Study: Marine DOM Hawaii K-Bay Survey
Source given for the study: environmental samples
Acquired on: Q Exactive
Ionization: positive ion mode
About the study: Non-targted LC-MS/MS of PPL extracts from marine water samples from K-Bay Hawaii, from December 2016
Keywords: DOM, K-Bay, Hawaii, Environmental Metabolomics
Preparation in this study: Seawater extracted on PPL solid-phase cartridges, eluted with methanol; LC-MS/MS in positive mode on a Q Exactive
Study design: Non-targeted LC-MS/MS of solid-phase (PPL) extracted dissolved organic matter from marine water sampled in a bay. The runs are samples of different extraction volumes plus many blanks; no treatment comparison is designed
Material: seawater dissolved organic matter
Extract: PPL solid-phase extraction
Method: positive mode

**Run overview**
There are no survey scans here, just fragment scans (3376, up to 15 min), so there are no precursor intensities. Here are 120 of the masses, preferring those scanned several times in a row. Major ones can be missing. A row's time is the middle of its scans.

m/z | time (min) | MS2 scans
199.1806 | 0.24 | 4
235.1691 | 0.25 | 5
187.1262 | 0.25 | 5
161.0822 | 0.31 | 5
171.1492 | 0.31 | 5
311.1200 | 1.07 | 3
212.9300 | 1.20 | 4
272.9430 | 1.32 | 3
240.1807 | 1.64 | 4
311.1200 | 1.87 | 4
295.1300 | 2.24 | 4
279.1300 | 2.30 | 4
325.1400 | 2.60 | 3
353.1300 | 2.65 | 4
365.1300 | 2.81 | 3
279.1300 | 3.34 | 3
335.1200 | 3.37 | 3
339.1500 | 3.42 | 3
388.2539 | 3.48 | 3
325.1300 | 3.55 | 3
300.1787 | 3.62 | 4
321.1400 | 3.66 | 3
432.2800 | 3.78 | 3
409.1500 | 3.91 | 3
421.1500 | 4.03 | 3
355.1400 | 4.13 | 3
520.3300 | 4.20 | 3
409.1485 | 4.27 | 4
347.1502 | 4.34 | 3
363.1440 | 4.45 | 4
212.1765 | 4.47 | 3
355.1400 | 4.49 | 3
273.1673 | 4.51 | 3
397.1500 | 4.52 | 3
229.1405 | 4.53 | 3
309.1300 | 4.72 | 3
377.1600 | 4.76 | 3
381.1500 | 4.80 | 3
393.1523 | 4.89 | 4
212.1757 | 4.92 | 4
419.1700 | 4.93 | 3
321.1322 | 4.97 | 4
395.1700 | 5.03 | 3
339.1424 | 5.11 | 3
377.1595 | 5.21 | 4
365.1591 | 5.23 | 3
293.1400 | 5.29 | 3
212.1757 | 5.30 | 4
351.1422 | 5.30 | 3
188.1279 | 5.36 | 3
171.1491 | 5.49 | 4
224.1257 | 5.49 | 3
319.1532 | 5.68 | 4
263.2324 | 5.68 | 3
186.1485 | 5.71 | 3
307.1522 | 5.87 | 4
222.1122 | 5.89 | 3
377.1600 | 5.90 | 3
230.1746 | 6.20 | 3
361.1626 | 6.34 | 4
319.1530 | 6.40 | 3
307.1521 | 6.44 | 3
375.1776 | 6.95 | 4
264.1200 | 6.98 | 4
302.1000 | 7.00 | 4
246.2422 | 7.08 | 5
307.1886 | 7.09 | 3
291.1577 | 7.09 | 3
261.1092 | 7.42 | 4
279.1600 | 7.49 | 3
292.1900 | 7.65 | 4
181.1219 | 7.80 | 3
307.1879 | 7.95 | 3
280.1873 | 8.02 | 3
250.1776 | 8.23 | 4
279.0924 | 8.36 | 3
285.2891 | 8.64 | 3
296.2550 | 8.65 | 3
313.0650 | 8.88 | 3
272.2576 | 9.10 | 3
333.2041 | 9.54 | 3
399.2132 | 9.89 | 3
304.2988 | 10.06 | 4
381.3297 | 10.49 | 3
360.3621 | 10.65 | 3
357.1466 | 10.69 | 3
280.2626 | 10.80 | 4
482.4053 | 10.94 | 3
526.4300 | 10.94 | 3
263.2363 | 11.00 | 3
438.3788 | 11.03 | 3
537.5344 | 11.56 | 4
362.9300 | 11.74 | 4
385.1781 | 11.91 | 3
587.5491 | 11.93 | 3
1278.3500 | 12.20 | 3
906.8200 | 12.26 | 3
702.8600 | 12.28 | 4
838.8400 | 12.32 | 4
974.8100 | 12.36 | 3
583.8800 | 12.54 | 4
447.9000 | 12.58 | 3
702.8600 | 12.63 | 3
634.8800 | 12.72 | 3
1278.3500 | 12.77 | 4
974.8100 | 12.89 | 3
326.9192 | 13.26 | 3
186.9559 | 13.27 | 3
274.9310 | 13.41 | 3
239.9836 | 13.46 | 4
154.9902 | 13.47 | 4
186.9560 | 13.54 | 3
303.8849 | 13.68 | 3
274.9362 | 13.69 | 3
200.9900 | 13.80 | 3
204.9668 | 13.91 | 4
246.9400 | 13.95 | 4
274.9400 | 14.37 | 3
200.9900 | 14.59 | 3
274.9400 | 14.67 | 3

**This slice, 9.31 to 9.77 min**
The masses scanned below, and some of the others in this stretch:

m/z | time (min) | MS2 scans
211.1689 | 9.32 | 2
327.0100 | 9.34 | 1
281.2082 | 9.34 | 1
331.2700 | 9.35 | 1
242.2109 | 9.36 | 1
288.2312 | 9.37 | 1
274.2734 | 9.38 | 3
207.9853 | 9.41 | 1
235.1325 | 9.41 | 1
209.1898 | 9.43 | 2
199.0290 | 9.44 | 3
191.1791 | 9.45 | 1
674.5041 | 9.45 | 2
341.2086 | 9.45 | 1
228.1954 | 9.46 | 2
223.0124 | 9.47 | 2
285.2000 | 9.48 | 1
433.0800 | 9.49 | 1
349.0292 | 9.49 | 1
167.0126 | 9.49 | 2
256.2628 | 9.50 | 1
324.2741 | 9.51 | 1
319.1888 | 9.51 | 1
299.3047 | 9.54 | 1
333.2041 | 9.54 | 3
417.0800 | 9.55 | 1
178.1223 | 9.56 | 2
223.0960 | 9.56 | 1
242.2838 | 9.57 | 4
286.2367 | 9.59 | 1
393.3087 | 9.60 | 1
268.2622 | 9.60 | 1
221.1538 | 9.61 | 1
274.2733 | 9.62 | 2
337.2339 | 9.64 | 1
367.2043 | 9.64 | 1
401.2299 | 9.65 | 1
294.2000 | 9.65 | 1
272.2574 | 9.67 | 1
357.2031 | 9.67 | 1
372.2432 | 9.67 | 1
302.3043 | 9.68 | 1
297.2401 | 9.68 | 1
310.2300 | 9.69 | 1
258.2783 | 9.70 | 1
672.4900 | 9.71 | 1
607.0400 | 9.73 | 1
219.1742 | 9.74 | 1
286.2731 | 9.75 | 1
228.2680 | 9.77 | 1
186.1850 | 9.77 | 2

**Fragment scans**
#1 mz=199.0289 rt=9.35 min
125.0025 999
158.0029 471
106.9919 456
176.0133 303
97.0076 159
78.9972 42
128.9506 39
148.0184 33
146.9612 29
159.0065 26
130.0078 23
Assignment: Likely iron adduct ion: FeC7H13NO2+. A better scan would help confirm this.

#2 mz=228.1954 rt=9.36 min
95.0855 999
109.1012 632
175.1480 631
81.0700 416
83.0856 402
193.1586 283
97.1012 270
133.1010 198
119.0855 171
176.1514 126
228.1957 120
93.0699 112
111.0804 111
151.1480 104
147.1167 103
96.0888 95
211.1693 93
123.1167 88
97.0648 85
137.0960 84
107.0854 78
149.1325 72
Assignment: Peaks explained: 175.1480 C13H19+, 109.1012 C8H13+, 95.0855 C7H11+, 81.0700 C6H9+. Ion formula C13H26NO2+; adduct and structure open.

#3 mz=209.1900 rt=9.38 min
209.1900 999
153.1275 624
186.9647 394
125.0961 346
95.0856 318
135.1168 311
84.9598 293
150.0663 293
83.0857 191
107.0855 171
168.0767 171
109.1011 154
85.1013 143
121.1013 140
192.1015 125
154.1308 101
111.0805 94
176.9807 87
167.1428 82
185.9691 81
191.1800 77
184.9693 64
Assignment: Peaks explained: 153.1275 C10H17O+, 125.0961 C8H13O+, 95.0856 C7H11+. Ion formula C14H25O+; adduct and structure open.

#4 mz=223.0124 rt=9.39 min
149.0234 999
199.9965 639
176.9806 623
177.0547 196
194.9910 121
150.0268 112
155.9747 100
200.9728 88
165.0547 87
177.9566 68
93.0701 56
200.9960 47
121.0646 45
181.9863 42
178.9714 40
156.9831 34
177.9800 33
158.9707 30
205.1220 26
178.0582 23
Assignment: Likely metal adduct ion.

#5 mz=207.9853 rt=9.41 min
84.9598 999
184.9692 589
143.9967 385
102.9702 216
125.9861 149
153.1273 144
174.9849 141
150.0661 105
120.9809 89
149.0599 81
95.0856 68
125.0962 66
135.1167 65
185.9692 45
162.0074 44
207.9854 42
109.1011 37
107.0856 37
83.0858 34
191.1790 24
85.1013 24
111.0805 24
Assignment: Likely inorganic or metal-containing ion.

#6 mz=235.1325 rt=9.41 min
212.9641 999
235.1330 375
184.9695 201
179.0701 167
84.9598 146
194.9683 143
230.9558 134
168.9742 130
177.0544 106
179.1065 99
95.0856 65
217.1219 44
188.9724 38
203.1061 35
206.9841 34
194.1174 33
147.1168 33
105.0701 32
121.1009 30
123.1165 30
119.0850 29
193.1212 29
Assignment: Best ion formula, uncertain: C14H19O3+. A better scan would help confirm this. Some main peaks are unassigned, so the spectrum may be mixed.

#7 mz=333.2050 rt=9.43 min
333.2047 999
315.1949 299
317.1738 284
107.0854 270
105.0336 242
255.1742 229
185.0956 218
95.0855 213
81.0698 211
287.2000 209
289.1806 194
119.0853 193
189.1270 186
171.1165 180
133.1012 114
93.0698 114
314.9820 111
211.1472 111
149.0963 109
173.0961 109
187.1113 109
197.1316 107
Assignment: Ion formula C20H29O4+; adduct and structure open.

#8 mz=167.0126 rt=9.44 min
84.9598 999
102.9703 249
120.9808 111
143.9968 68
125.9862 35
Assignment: Likely inorganic or metal-containing ion.

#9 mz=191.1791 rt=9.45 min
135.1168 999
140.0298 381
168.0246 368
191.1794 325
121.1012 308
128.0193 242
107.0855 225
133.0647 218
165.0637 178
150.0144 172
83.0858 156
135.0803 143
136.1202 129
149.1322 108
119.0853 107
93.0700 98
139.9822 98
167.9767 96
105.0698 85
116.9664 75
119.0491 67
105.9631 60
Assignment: Assigned product ions: 135.1168 C10H15+, 121.1012 C9H13+, 107.0855 C8H11+, 83.0858 C6H11+. Ion formula C14H23+; adduct and structure open.

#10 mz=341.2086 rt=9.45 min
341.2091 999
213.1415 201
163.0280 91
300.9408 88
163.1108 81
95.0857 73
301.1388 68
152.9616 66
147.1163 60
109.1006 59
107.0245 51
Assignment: Ion formula C20H30NaO3+; adduct and structure open. Another ion of the same compound would help confirm this.

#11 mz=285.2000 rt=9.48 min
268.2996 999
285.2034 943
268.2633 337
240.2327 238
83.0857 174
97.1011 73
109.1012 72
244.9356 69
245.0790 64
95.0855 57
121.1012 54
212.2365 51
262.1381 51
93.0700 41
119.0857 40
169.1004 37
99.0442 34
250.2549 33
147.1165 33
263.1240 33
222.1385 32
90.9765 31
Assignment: By mass alone: 121.1012 C9H13+, 109.1012 C8H13+, 97.1011 C7H13+, 95.0855 C7H11+, 83.0857 C6H11+.

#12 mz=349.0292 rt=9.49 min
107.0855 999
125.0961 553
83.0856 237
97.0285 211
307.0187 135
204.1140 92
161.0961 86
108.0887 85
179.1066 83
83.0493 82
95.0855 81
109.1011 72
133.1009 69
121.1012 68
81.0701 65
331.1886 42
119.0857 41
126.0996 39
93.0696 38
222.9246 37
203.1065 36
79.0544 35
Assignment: Formula candidates: C14H14BrN4O2+, score 0.44. Precursor loses C2H2O to 307.0187. By mass alone: 125.0961 C8H13O+, 107.0855 C8H11+, 97.0285 C5H5O2+, 83.0856 C6H11+, 83.0493 C5H7O+.

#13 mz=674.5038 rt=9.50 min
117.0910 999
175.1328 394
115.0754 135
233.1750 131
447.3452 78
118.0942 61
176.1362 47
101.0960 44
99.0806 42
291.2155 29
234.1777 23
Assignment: [M+NH4]+ of C33H68O12, probably PPG (11), CC(O)COC(C)COC(C)COC(C)COC(C)COC(C)COC(C)COC(C)COC(C)COC(C)COC(C)CO.
Chance of each structure for C33H68O12 [M+NH4]+:
PPG (11), CC(O)COC(C)COC(C)COC(C)COC(C)COC(C)COC(C)COC(C)COC(C)COC(C)COC(C)CO (71%)
something else (29%)

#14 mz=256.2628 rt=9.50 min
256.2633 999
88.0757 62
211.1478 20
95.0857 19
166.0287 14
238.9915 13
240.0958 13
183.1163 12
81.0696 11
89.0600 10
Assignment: Assigned ions: 95.0857 C7H11+, 88.0757 C4H10NO+, 81.0696 C6H9+. Ion C16H34NO+, likely [M+H]+ of C16H33NO; structure open.
Chance of each structure for C16H33NO [M+H]+:
Palmitamide, CCCCCCCCCCCCCCCC(N)=O (18%)
something else (82%)

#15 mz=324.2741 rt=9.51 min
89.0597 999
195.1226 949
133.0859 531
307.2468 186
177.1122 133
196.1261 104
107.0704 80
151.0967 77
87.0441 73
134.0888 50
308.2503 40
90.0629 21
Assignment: Assigned product ions: 307.2468 C16H35O5+, 195.1226 C8H19O5+, 133.0859 C6H13O3+, 89.0597 C4H9O2+. [M+NH4]+ of C16H34O5, probably CCCCCCCCOCCOCCOCCOCCO. Likely class: Organooxygen compounds.
Chance of each structure for C16H34O5 [M+NH4]+:
CCCCCCCCOCCOCCOCCOCCO (72%)
something else (28%)

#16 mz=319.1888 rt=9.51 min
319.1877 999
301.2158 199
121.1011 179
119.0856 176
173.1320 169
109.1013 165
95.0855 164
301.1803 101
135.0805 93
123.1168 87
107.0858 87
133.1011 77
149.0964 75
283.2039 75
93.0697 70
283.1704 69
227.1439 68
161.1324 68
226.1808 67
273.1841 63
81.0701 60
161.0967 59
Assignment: Precursor loses CH2O2 to 273.1841, C6H10O4 to 173.1320. By mass alone: 173.1320 C13H17+, 121.1011 C9H13+, 119.0856 C9H11+, 109.1013 C8H13+, 95.0855 C7H11+.

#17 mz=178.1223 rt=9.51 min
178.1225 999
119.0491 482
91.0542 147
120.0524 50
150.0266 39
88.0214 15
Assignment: Fragment formulas: 119.0491 C8H7O+, 91.0542 C7H7+. Ion formula C11H16NO+; adduct and structure open.
Chance of each structure for C11H16NO [M]+:
trimethyl(phenacyl)azanium, C[N+](C)(C)CC(=O)c1ccccc1 (51%)
something else (49%)

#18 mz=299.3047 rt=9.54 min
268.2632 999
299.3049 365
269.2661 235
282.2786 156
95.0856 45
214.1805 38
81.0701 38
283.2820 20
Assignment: Assigned ions: 282.2786 C18H36NO+, 268.2632 C17H34NO+, 95.0856 C7H11+. Ion C18H39N2O+, likely [M+H]+ of C18H38N2O; structure open.
Chance of each structure for C18H38N2O [M+H]+:
N-[3-(methylamino)propyl]tetradecanamide, CCCCCCCCCCCCCC(=O)NCCCNC (50%)
something else (50%)

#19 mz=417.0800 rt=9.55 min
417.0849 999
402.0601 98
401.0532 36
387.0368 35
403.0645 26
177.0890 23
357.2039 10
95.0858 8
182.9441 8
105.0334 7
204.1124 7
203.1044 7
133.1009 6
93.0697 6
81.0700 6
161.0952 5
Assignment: By mass alone: 133.1009 C10H13+, 95.0858 C7H11+, 93.0697 C7H9+, 81.0700 C6H9+.

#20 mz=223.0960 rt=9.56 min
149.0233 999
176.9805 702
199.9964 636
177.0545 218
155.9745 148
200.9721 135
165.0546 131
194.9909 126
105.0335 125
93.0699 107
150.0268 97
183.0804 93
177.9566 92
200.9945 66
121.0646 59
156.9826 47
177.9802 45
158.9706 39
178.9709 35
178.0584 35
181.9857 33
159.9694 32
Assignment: Peaks explained: 177.0545 C10H9O3+, 165.0546 C9H9O3+, 149.0233 C8H5O3+, 105.0335 C7H5O+. [M+H]+ of C12H14O4, probably Diethyl phthalate, CCOC(=O)c1ccccc1C(=O)OCC. Some main peaks are unassigned, so the spectrum may be mixed.

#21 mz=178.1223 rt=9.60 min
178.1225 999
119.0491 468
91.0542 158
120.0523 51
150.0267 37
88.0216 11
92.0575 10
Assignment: Peaks explained: 119.0491 C8H7O+, 91.0542 C7H7+. Ion formula C11H16NO+; adduct and structure open.

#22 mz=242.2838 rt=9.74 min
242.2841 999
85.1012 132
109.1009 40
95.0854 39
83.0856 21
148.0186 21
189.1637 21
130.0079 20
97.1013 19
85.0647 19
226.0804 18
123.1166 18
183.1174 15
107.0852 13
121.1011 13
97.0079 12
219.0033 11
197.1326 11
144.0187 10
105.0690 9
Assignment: Ion formula C16H36N+; adduct and structure open.

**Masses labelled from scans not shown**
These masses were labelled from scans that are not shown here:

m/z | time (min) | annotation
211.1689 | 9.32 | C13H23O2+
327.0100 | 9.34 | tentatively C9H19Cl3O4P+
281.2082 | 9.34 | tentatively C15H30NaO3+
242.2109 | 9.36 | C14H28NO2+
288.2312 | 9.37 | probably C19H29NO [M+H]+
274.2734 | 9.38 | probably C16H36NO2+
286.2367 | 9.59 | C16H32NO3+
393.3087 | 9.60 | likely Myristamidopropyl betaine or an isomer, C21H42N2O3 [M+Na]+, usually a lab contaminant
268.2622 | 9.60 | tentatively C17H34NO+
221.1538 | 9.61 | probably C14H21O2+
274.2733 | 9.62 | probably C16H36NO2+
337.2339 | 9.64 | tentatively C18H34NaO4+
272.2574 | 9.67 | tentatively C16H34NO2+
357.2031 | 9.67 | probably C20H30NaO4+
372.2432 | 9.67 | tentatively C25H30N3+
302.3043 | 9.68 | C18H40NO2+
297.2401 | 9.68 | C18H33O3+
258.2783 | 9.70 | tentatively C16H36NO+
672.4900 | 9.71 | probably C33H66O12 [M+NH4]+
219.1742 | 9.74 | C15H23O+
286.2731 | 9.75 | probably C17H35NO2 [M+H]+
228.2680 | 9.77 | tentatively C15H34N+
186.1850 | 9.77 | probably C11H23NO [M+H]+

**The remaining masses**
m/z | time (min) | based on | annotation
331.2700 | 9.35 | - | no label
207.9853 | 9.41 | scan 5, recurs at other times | probably an inorganic or metal-containing ion (perhaps background, or a peak's tail)
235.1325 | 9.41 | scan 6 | tentatively C14H19O3+ (the spectrum may be mixed)
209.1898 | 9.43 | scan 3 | C14H25O+
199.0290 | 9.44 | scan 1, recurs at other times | probably an iron adduct ion (perhaps background, or a peak's tail)
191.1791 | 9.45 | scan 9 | C14H23+
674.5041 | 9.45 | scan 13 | likely PPG (11), C33H68O12 [M+NH4]+, usually a lab contaminant
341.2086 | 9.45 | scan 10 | probably C20H30NaO3+
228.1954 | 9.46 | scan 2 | C13H26NO2+
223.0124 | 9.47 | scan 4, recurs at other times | probably a metal adduct ion (perhaps background, or a peak's tail)
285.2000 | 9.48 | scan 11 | no label
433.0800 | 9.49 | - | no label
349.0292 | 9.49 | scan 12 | no label
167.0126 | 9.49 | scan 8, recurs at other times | probably an inorganic or metal-containing ion (perhaps background, or a peak's tail)
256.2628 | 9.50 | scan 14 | probably C16H33NO [M+H]+
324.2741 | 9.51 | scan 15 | likely CCCCCCCCOCCOCCOCCOCCO, C16H34O5 [M+NH4]+, usually a lab contaminant
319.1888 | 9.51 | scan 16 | no label
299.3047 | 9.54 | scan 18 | probably C18H38N2O [M+H]+
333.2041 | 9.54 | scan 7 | C20H29O4+
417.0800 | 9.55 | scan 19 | no label
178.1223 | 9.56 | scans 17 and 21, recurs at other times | C11H16NO+ (perhaps background, or a peak's tail)
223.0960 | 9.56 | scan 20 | likely Diethyl phthalate, C12H14O4 [M+H]+ (the spectrum may be mixed), usually a lab contaminant
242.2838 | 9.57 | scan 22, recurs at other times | probably C16H36N+ (perhaps background, or a peak's tail)
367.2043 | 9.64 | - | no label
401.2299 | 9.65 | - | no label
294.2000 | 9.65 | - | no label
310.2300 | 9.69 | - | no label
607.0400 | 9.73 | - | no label